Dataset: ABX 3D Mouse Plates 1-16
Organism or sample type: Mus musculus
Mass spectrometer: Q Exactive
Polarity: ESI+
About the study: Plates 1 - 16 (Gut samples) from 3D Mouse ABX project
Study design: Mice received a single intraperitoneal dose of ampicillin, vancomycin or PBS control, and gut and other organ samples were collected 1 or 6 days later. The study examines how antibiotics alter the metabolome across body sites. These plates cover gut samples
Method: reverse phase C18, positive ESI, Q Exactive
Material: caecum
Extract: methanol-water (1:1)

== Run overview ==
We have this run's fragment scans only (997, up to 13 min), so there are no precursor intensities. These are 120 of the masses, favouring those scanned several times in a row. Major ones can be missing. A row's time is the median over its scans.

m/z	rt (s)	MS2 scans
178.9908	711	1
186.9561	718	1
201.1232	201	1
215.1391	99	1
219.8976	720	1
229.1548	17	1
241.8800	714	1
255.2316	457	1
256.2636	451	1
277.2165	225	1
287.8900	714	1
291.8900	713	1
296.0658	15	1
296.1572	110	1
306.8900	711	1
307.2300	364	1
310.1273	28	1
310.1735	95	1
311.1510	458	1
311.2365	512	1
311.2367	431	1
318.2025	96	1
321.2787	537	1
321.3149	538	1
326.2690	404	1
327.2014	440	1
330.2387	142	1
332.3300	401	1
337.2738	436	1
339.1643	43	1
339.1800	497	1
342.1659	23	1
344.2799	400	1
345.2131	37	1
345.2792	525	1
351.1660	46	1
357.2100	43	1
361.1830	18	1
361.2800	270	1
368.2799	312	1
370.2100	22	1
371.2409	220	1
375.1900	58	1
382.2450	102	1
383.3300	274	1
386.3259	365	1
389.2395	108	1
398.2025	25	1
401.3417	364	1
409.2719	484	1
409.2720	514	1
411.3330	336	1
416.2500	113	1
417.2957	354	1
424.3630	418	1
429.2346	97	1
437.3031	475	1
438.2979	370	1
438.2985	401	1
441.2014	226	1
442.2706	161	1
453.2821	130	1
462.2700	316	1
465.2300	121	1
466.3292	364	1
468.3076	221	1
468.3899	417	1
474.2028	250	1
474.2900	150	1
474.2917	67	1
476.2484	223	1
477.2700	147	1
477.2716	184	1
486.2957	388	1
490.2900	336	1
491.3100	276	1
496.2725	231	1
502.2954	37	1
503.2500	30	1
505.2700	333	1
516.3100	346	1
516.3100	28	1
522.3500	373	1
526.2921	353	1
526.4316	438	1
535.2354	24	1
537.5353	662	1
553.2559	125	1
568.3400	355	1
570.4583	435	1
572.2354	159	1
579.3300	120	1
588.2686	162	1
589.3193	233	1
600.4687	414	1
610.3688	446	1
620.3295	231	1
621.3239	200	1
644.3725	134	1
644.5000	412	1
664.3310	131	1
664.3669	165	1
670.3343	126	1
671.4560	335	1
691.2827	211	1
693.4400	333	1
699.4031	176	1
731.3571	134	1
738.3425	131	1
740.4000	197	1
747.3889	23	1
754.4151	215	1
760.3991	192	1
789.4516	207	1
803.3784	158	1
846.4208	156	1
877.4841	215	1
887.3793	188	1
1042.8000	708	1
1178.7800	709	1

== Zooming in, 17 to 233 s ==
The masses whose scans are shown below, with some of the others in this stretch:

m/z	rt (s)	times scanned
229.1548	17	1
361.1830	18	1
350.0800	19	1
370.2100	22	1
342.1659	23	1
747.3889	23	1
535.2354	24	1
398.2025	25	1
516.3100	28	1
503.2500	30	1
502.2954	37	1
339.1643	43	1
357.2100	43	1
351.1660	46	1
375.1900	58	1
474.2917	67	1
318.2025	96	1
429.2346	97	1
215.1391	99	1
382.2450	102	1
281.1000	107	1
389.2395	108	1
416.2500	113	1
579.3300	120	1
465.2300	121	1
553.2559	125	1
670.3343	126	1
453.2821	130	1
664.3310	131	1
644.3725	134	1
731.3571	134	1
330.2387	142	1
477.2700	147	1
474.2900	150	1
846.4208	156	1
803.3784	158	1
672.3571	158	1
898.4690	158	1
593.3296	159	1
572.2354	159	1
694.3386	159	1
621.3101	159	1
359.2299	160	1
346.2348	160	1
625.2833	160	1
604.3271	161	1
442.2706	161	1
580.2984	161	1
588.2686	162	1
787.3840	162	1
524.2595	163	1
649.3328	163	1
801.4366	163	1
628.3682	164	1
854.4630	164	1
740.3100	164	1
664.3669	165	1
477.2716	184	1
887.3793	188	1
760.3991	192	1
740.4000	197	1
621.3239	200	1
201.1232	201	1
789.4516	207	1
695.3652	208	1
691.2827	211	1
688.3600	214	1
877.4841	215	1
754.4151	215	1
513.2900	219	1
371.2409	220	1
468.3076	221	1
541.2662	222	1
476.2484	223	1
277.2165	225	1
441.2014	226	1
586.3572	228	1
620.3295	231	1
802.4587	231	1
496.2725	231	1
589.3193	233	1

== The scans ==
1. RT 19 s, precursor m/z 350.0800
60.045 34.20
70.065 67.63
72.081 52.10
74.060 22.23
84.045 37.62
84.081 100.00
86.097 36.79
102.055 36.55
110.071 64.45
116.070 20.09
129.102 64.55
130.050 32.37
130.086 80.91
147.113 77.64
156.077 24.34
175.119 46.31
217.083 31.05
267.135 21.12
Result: Tentative formulas, best first: C15H16N3O5S+, score 0.75. The first would be C15H15N3O5S as [M+H]+. If C15H16N3O5S+: assigned ions: 156.077 C6H10N3O2+, 130.050 C5H8NO3+, 116.070 C5H10NO2+, 110.071 C5H8N3+, 102.055 C4H8NO2+, 84.081 C5H10N+, 84.045 C4H6NO+, 74.060 C3H8NO+, 72.081 C4H10N+, 70.065 C4H8N+, 60.045 C2H6NO+. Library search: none.

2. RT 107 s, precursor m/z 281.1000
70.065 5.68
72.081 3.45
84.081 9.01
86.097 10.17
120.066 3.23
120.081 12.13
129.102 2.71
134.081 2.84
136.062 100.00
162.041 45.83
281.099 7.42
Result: [M+H]+ of C10H12N6O4; best candidate, uncertain: 3-hydroxy-2-(7H-purin-6-ylcarbamoylamino)butanoic acid, CC(O)C(NC(=O)Nc1ncnc2nc[nH]c12)C(=O)O.
Ranked candidates for C10H12N6O4 [M+H]+: 3-hydroxy-2-(7H-purin-6-ylcarbamoylamino)butanoic acid, CC(O)C(NC(=O)Nc1ncnc2nc[nH]c12)C(=O)O (64%); not listed (36%)
Annotated peaks: 70.065 C4H8N+; 84.081 C5H10N+; 136.062 C5H6N5+; 162.041 C6H4N5O+; 281.099 precursor

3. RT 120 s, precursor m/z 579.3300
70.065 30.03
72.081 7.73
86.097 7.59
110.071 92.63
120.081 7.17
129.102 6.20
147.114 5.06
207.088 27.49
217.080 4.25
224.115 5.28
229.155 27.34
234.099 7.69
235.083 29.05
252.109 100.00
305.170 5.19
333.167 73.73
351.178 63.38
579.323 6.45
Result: Small ions: 120.081 C8H10N+, 110.071 C5H8N3+, 86.097 C5H12N+, 72.081 C4H10N+, 70.065 C4H8N+. Often a marker: 110.071 (histidine immonium), 70.065 (proline immonium); isomers are possible. No formula scored well. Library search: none.

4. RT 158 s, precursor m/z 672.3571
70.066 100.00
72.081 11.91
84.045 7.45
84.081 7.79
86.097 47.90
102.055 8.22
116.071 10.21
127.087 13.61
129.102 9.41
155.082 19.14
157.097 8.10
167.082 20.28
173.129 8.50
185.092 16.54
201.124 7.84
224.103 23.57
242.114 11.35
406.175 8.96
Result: Small ions: 173.129 C8H17N2O2+, 167.082 C8H11N2O2+, 157.097 C7H13N2O2+, 155.082 C7H11N2O2+, 127.087 C6H11N2O+, 116.071 C5H10NO2+, 102.055 C4H8NO2+, 86.097 C5H12N+, 84.081 C5H10N+, 84.045 C4H6NO+, 72.081 C4H10N+, 70.066 C4H8N+. Often a marker: 86.097 (leucine or isoleucine immonium), 70.066 (proline immonium); isomers are possible. No formula scored well. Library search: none.

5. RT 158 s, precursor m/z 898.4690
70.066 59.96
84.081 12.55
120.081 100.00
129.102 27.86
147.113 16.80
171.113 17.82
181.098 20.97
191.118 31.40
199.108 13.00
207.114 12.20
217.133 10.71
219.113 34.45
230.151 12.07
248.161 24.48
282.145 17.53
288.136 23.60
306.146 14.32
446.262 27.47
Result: Ion C43H64N9O12+, likely [M+H]+ of C43H63N9O12; structure open. Likely class: Carboxylic acids and derivatives.
Annotated peaks: 70.066 C4H8N+; 84.081 C5H10N+; 120.081 C8H10N+; 147.113 C6H15N2O2+; 171.113 C8H15N2O2+; 181.098 C9H13N2O2+; 191.118 C11H15N2O+; 199.108 C9H15N2O3+; 207.114 C11H15N2O2+; 217.133 C13H17N2O+; 219.113 C12H15N2O2+; 230.151 C10H20N3O3+; 282.145 C13H20N3O4+

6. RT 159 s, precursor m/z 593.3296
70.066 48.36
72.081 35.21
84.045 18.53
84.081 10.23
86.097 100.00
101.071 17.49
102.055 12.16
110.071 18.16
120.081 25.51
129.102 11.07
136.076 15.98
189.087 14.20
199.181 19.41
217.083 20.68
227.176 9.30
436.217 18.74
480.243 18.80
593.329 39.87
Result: Ion formula probably C28H45N6O8+. This ion alone may not settle the call.
Annotated peaks: 70.066 C4H8N+; 72.081 C4H10N+; 84.045 C4H6NO+; 84.081 C5H10N+; 86.097 C5H12N+; 101.071 C4H9N2O+; 102.055 C4H8NO2+; 110.071 C5H8N3+; 120.081 C8H10N+; 136.076 C8H10NO+; 189.087 C7H13N2O4+; 199.181 C11H23N2O+; 227.176 C12H23N2O2+; 593.329 precursor

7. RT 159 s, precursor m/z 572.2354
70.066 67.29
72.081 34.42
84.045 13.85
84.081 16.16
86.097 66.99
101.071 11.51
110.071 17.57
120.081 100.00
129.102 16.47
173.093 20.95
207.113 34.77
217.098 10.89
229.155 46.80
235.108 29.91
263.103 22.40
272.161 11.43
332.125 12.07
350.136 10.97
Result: Small ions: 173.093 C7H13N2O3+, 120.081 C8H10N+, 110.071 C5H8N3+, 101.071 C4H9N2O+, 86.097 C5H12N+, 84.081 C5H10N+, 84.045 C4H6NO+, 72.081 C4H10N+, 70.066 C4H8N+. Often a marker: 120.081 (phenylalanine immonium), 110.071 (histidine immonium), 86.097 (leucine or isoleucine immonium); isomers are possible. No formula scored well. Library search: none.

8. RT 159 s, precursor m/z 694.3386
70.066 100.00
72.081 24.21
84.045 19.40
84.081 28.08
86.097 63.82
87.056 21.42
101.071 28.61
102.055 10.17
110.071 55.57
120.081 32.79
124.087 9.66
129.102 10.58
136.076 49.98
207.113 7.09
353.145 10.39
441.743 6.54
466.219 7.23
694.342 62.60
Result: Ion formula probably C29H49N7NaO11+. This ion alone may not settle the call.
Annotated peaks: 70.066 C4H8N+; 72.081 C4H10N+; 84.045 C4H6NO+; 84.081 C5H10N+; 86.097 C5H12N+; 87.056 C3H7N2O+; 101.071 C4H9N2O+; 102.055 C4H8NO2+; 110.071 C5H8N3+; 120.081 C8H10N+; 124.087 C6H10N3+; 136.076 C8H10NO+; 207.113 C11H15N2O2+; 694.342 precursor

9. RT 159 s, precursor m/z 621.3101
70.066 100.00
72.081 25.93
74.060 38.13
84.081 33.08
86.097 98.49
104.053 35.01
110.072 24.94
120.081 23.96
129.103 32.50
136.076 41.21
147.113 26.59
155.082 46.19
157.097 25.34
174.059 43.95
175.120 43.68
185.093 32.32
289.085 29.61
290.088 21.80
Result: Ion formula probably C30H45N4O10+. This ion alone may not settle the call.
Annotated peaks: 70.066 C4H8N+; 72.081 C4H10N+; 74.060 C3H8NO+; 84.081 C5H10N+; 86.097 C5H12N+; 110.072 C5H8N3+; 120.081 C8H10N+; 136.076 C8H10NO+; 147.113 C6H15N2O2+; 155.082 C7H11N2O2+; 157.097 C7H13N2O2+; 175.120 C6H15N4O2+; 185.093 C8H13N2O3+; 290.088 C11H16NO8+

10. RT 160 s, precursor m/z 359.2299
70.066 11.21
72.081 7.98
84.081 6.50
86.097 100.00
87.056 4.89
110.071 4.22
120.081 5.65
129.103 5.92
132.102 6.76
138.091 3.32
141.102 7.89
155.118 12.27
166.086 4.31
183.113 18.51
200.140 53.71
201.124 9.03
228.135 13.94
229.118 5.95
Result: [M+H]+ of C16H30N4O5; a weak lead is Leu-Asn-Ile, CCC(C)C(NC(=O)C(CC(N)=O)NC(=O)C(N)CC(C)C)C(=O)O or something close to it.
Ranked candidates for C16H30N4O5 [M+H]+: Leu-Asn-Ile, CCC(C)C(NC(=O)C(CC(N)=O)NC(=O)C(N)CC(C)C)C(=O)O (17%); Ile-Asn-Ile, CCC(C)C(N)C(=O)NC(CC(N)=O)C(=O)NC(C(=O)O)C(C)CC (12%); Ile-Asn-Leu, CCC(C)C(N)C(=O)NC(CC(N)=O)C(=O)NC(CC(C)C)C(=O)O (7%); Leu-Asn-Leu, CC(C)CC(N)C(=O)NC(CC(N)=O)C(=O)NC(CC(C)C)C(=O)O (6%); not listed (58%)
Annotated peaks: 70.066 C4H8N+; 72.081 C4H10N+; 84.081 C5H10N+; 86.097 C5H12N+; 87.056 C3H7N2O+; 110.071 C5H8N3+; 120.081 C8H10N+; 132.102 C6H14NO2+; 141.102 C7H13N2O+; 155.118 C8H15N2O+; 166.086 C9H12NO2+; 183.113 C9H15N2O2+; 200.140 C9H18N3O2+; 201.124 C9H17N2O3+; 228.135 C10H18N3O3+; 229.118 C10H17N2O4+

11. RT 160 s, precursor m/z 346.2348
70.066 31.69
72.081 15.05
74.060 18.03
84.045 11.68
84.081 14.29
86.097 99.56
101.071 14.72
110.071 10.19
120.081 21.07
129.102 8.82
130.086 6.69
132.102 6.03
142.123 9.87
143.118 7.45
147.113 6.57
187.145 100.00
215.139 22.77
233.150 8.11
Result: Ion C16H32N3O5+, likely [M+H]+ of C16H31N3O5; structure open. Likely class: Polypeptides.
Ranked candidates for C16H31N3O5 [M+H]+: Thr-Ile-Ile, CCC(C)C(NC(=O)C(NC(=O)C(N)C(C)O)C(C)CC)C(=O)O (18%); Thr-Leu-Ile, CCC(C)C(NC(=O)C(CC(C)C)NC(=O)C(N)C(C)O)C(=O)O (5%); Thr-Ile-Leu, CCC(C)C(NC(=O)C(N)C(C)O)C(=O)NC(CC(C)C)C(=O)O (4%); not listed (73%)
Annotated peaks: 70.066 C4H8N+; 72.081 C4H10N+; 74.060 C3H8NO+; 84.045 C4H6NO+; 84.081 C5H10N+; 86.097 C5H12N+; 101.071 C4H9N2O+; 110.071 C5H8N3+; 120.081 C8H10N+; 130.086 C6H12NO2+; 132.102 C6H14NO2+; 142.123 C8H16NO+; 143.118 C7H15N2O+; 147.113 C6H15N2O2+; 187.145 C9H19N2O2+; 215.139 C10H19N2O3+; 233.150 C10H21N2O4+

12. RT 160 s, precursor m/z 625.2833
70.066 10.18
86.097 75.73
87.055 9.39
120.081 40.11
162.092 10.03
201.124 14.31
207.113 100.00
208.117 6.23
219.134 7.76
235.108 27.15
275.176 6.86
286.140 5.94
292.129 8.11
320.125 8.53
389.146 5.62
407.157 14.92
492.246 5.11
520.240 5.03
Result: Ion formula probably C27H41N6O11+.
Annotated peaks: 70.066 C4H8N+; 86.097 C5H12N+; 87.055 C3H7N2O+; 120.081 C8H10N+; 162.092 C10H12NO+; 201.124 C9H17N2O3+; 207.113 C11H15N2O2+; 219.134 C9H19N2O4+; 235.108 C12H15N2O3+; 275.176 C16H23N2O2+; 286.140 C12H20N3O5+; 292.129 C14H18N3O4+; 320.125 C15H18N3O5+; 520.240 C24H34N5O8+

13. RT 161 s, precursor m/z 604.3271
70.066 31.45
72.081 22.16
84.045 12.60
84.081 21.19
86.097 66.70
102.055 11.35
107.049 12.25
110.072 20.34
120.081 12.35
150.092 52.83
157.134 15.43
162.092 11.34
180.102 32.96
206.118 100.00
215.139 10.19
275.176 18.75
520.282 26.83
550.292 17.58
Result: Small ions: 157.134 C8H17N2O+, 150.092 C9H12NO+, 120.081 C8H10N+, 110.072 C5H8N3+, 107.049 C7H7O+, 102.055 C4H8NO2+, 86.097 C5H12N+, 84.081 C5H10N+, 84.045 C4H6NO+, 72.081 C4H10N+, 70.066 C4H8N+. Often a marker: 110.072 (histidine immonium), 86.097 (leucine or isoleucine immonium), 84.081 (lysine or pipecolate immonium); isomers are possible. No formula scored well. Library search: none.

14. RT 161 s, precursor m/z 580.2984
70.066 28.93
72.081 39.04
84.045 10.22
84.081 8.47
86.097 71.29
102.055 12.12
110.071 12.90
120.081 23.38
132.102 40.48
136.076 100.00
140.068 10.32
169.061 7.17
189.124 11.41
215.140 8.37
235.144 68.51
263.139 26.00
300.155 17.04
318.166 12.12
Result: Small ions: 169.061 C7H9N2O3+, 136.076 C8H10NO+, 132.102 C6H14NO2+, 120.081 C8H10N+, 110.071 C5H8N3+, 102.055 C4H8NO2+, 86.097 C5H12N+, 84.081 C5H10N+, 84.045 C4H6NO+, 72.081 C4H10N+, 70.066 C4H8N+. Often a marker: 136.076 (tyrosine immonium), 120.081 (phenylalanine immonium), 86.097 (leucine or isoleucine immonium); isomers are possible. No formula scored well. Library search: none.

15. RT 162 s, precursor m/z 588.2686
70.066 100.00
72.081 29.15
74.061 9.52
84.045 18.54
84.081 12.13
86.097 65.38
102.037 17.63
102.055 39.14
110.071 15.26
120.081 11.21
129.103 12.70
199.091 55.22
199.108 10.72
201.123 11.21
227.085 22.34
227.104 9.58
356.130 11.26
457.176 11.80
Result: Small ions: 120.081 C8H10N+, 110.071 C5H8N3+, 102.055 C4H8NO2+, 86.097 C5H12N+, 84.081 C5H10N+, 84.045 C4H6NO+, 74.061 C3H8NO+, 72.081 C4H10N+, 70.066 C4H8N+. Often a marker: 110.071 (histidine immonium), 86.097 (leucine or isoleucine immonium), 84.045 (glutamate or glutamine fragment); isomers are possible. No formula scored well. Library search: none.

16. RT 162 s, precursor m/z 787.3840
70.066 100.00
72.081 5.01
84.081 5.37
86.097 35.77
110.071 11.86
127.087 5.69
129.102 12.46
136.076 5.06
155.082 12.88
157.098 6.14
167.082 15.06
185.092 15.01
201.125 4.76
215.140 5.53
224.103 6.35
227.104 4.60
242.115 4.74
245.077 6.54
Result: Ion formula probably C33H55N8O14+. Likely class: Polypeptides.
Annotated peaks: 70.066 C4H8N+; 72.081 C4H10N+; 84.081 C5H10N+; 86.097 C5H12N+; 110.071 C5H8N3+; 127.087 C6H11N2O+; 136.076 C8H10NO+; 155.082 C7H11N2O2+; 157.098 C7H13N2O2+; 167.082 C8H11N2O2+; 185.092 C8H13N2O3+; 215.140 C10H19N2O3+; 224.103 C10H14N3O3+; 227.104 C11H11N6+; 245.077 C9H13N2O6+

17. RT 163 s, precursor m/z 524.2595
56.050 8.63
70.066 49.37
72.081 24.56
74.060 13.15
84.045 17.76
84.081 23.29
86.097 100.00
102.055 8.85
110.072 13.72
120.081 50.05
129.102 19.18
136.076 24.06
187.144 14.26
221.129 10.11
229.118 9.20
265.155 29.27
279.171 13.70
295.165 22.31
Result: Ion formula probably C25H38N3O9+. This ion alone may not settle the call.
Annotated peaks: 56.050 C3H6N+; 70.066 C4H8N+; 72.081 C4H10N+; 74.060 C3H8NO+; 84.045 C4H6NO+; 84.081 C5H10N+; 86.097 C5H12N+; 102.055 C4H8NO2+; 110.072 C5H8N3+; 120.081 C8H10N+; 136.076 C8H10NO+; 187.144 C9H19N2O2+; 221.129 C12H17N2O2+; 229.118 C10H17N2O4+; 265.155 C14H21N2O3+; 279.171 C15H23N2O3+; 295.165 C15H23N2O4+

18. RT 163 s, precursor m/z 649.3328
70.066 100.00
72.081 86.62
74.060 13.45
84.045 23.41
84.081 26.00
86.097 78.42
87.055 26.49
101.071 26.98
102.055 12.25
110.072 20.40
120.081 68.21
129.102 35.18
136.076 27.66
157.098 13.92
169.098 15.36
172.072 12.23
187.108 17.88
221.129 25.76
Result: Ion C29H45N8O9+, likely [M+H]+ of C29H44N8O9; structure open. A better scan would help confirm this.
Annotated peaks: 70.066 C4H8N+; 72.081 C4H10N+; 74.060 C3H8NO+; 84.045 C4H6NO+; 84.081 C5H10N+; 86.097 C5H12N+; 87.055 C3H7N2O+; 101.071 C4H9N2O+; 102.055 C4H8NO2+; 110.072 C5H8N3+; 120.081 C8H10N+; 136.076 C8H10NO+; 157.098 C7H13N2O2+; 169.098 C8H13N2O2+; 172.072 C6H10N3O3+; 187.108 C8H15N2O3+; 221.129 C12H17N2O2+

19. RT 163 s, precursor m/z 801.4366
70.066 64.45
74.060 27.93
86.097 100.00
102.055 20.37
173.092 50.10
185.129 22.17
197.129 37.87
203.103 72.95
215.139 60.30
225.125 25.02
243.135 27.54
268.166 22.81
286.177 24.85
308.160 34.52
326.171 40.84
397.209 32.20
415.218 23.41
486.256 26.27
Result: Small ions: 173.092 C7H13N2O3+, 102.055 C4H8NO2+, 86.097 C5H12N+, 74.060 C3H8NO+, 70.066 C4H8N+. Often a marker: 86.097 (leucine or isoleucine immonium), 70.066 (proline immonium); isomers are possible. No formula scored well. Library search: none.

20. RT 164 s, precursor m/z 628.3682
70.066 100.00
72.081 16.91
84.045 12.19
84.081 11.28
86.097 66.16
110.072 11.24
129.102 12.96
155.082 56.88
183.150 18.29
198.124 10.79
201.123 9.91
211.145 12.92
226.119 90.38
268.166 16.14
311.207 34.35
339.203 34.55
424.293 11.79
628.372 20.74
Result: Small ions: 155.082 C7H11N2O2+, 86.097 C5H12N+, 84.081 C5H10N+, 84.045 C4H6NO+, 72.081 C4H10N+, 70.066 C4H8N+. Often a marker: 86.097 (leucine or isoleucine immonium), 70.066 (proline immonium); isomers are possible. No formula scored well. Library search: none.

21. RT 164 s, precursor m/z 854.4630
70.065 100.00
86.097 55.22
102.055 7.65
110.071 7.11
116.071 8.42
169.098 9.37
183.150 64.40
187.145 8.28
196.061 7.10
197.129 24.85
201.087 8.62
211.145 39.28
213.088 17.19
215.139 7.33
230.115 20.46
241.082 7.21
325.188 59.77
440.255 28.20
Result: Small ions: 116.071 C5H10NO2+, 110.071 C5H8N3+, 102.055 C4H8NO2+, 86.097 C5H12N+, 70.065 C4H8N+. Often a marker: 86.097 (leucine or isoleucine immonium), 70.065 (proline immonium); isomers are possible. No formula scored well. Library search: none.

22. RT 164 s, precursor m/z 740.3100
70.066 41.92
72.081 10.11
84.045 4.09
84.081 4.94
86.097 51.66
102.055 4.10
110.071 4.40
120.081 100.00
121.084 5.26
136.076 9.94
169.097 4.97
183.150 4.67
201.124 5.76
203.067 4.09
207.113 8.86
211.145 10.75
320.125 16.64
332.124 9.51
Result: Ion formula probably C31H46N7O14+.
Annotated peaks: 70.066 C4H8N+; 72.081 C4H10N+; 84.045 C4H6NO+; 84.081 C5H10N+; 86.097 C5H12N+; 102.055 C4H8NO2+; 110.071 C5H8N3+; 120.081 C8H10N+; 136.076 C8H10NO+; 169.097 C8H13N2O2+; 183.150 C10H19N2O+; 201.124 C9H17N2O3+; 203.067 C7H11N2O5+; 207.113 C11H15N2O2+; 211.145 C11H19N2O2+; 332.124 C16H18N3O5+

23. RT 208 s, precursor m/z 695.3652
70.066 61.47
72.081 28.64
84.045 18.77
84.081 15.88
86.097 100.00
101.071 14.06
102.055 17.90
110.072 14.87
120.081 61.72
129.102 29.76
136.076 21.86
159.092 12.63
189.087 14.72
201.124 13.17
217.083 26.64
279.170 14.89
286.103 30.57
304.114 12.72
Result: Small ions: 159.092 C10H11N2+, 120.081 C8H10N+, 110.072 C5H8N3+, 102.055 C4H8NO2+, 101.071 C4H9N2O+, 86.097 C5H12N+, 84.081 C5H10N+, 84.045 C4H6NO+, 72.081 C4H10N+, 70.066 C4H8N+. Often a marker: 120.081 (phenylalanine immonium), 86.097 (leucine or isoleucine immonium), 84.081 (lysine or pipecolate immonium); isomers are possible. No formula scored well. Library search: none.

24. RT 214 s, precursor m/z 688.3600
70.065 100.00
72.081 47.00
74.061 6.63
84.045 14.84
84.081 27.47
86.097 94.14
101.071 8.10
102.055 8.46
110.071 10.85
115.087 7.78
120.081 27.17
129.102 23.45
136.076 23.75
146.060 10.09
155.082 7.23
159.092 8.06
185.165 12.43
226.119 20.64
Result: Small ions: 159.092 C10H11N2+, 155.082 C7H11N2O2+, 136.076 C8H10NO+, 120.081 C8H10N+, 115.087 C5H11N2O+, 110.071 C5H8N3+, 102.055 C4H8NO2+, 101.071 C4H9N2O+, 86.097 C5H12N+, 84.081 C5H10N+, 84.045 C4H6NO+, 74.061 C3H8NO+, 72.081 C4H10N+, 70.065 C4H8N+. Often a marker: 136.076 (tyrosine immonium), 120.081 (phenylalanine immonium), 86.097 (leucine or isoleucine immonium); isomers are possible. No formula scored well. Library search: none.

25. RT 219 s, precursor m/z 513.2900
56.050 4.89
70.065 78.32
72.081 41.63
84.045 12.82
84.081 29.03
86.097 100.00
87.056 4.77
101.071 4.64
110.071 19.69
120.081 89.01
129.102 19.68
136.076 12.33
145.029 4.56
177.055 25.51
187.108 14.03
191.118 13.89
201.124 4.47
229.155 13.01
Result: Small ions: 136.076 C8H10NO+, 120.081 C8H10N+, 110.071 C5H8N3+, 86.097 C5H12N+, 84.081 C5H10N+, 84.045 C4H6NO+, 72.081 C4H10N+, 70.065 C4H8N+. Often a marker: 120.081 (phenylalanine immonium), 110.071 (histidine immonium), 86.097 (leucine or isoleucine immonium); isomers are possible. No formula scored well. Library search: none.

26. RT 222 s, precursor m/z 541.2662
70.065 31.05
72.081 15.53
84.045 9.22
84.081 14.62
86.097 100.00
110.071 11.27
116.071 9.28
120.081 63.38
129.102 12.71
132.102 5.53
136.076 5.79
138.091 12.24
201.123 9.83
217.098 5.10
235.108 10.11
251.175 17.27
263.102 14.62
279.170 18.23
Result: Small ions: 138.091 C8H12NO+, 132.102 C6H14NO2+, 120.081 C8H10N+, 116.071 C5H10NO2+, 110.071 C5H8N3+, 86.097 C5H12N+, 84.081 C5H10N+, 84.045 C4H6NO+, 72.081 C4H10N+, 70.065 C4H8N+. Often a marker: 120.081 (phenylalanine immonium), 86.097 (leucine or isoleucine immonium), 70.065 (proline immonium); isomers are possible. No formula scored well. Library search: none.

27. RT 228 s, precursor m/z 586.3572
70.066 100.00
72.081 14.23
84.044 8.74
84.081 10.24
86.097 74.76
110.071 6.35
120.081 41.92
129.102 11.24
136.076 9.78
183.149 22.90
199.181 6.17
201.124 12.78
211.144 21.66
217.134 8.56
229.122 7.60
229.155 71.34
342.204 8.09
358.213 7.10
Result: Ion C31H48N5O6+, likely [M+H]+ of C31H47N5O6; structure open.
Annotated peaks: 70.066 C4H8N+; 72.081 C4H10N+; 84.044 C4H6NO+; 84.081 C5H10N+; 86.097 C5H12N+; 110.071 C5H8N3+; 120.081 C8H10N+; 136.076 C8H10NO+; 183.149 C10H19N2O+; 199.181 C11H23N2O+; 201.124 C9H17N2O3+; 211.144 C11H19N2O2+; 217.134 C13H17N2O+; 229.122 C15H17O2+; 229.155 C11H21N2O3+; 358.213 C20H28N3O3+

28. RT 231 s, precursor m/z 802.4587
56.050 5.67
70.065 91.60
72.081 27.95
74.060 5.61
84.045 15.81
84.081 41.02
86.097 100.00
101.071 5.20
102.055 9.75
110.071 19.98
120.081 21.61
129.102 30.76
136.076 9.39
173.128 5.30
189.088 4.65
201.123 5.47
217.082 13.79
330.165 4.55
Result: Small ions: 136.076 C8H10NO+, 120.081 C8H10N+, 110.071 C5H8N3+, 102.055 C4H8NO2+, 101.071 C4H9N2O+, 86.097 C5H12N+, 84.081 C5H10N+, 84.045 C4H6NO+, 74.060 C3H8NO+, 72.081 C4H10N+, 70.065 C4H8N+, 56.050 C3H6N+. Often a marker: 120.081 (phenylalanine immonium), 110.071 (histidine immonium), 86.097 (leucine or isoleucine immonium); isomers are possible. No formula scored well. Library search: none.

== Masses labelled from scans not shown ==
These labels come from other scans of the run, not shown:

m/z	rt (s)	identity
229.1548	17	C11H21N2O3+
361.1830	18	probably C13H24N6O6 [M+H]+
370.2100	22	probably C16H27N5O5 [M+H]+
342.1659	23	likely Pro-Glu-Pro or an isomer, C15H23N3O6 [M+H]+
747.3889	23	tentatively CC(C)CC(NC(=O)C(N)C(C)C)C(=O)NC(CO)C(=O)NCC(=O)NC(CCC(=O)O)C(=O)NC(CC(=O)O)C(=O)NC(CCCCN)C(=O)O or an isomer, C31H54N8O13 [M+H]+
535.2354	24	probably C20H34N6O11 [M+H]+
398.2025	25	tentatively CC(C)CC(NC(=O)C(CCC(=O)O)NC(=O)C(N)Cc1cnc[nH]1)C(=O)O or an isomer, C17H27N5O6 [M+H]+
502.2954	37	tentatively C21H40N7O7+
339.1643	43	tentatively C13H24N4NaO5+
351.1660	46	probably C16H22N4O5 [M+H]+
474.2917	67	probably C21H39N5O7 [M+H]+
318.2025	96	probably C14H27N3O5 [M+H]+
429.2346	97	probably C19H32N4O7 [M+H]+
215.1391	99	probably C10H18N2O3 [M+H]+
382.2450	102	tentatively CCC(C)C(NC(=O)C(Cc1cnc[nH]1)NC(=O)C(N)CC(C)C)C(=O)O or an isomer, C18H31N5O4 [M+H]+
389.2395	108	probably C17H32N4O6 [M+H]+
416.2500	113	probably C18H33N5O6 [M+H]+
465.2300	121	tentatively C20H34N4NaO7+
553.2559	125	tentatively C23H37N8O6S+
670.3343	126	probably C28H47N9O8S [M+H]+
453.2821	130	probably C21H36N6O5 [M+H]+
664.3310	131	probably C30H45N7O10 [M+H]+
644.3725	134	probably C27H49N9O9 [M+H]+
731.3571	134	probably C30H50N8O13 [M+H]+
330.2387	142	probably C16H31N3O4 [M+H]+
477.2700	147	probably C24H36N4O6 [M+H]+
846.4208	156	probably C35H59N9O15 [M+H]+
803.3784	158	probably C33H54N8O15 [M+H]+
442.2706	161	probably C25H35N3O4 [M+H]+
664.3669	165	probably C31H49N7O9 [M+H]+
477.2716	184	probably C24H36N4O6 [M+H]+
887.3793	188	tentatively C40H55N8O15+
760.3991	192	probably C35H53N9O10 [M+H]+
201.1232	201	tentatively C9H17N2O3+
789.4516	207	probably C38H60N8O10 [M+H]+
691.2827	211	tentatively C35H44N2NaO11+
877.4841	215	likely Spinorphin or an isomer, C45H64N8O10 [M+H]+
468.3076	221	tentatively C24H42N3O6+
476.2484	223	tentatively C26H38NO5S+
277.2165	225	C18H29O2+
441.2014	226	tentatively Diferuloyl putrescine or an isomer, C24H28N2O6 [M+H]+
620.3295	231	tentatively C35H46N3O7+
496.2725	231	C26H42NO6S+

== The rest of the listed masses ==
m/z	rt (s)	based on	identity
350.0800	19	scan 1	unknown
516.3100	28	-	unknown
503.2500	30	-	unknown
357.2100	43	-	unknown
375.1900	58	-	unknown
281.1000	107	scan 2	tentatively 3-hydroxy-2-(7H-purin-6-ylcarbamoylamino)butanoic acid, C10H12N6O4 [M+H]+
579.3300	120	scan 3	unknown
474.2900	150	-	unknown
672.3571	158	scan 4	unknown
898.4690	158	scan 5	probably C43H63N9O12 [M+H]+
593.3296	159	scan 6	tentatively C28H45N6O8+
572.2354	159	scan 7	unknown
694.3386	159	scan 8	tentatively C29H49N7NaO11+
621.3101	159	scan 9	tentatively C30H45N4O10+
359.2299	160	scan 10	tentatively Leu-Asn-Ile or an isomer, C16H30N4O5 [M+H]+
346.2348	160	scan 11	probably C16H31N3O5 [M+H]+
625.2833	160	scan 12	tentatively C27H41N6O11+
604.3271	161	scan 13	unknown
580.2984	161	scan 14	unknown
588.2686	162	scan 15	unknown
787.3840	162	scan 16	tentatively C33H55N8O14+
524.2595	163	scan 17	tentatively C25H38N3O9+
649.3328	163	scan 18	probably C29H44N8O9 [M+H]+
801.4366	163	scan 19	unknown
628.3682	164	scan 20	unknown
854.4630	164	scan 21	unknown
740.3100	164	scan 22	tentatively C31H46N7O14+
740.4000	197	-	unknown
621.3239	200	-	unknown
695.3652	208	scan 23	unknown
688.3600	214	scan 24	unknown
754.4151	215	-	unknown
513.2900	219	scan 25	unknown
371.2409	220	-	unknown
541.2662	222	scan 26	unknown
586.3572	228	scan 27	probably C31H47N5O6 [M+H]+
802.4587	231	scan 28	unknown
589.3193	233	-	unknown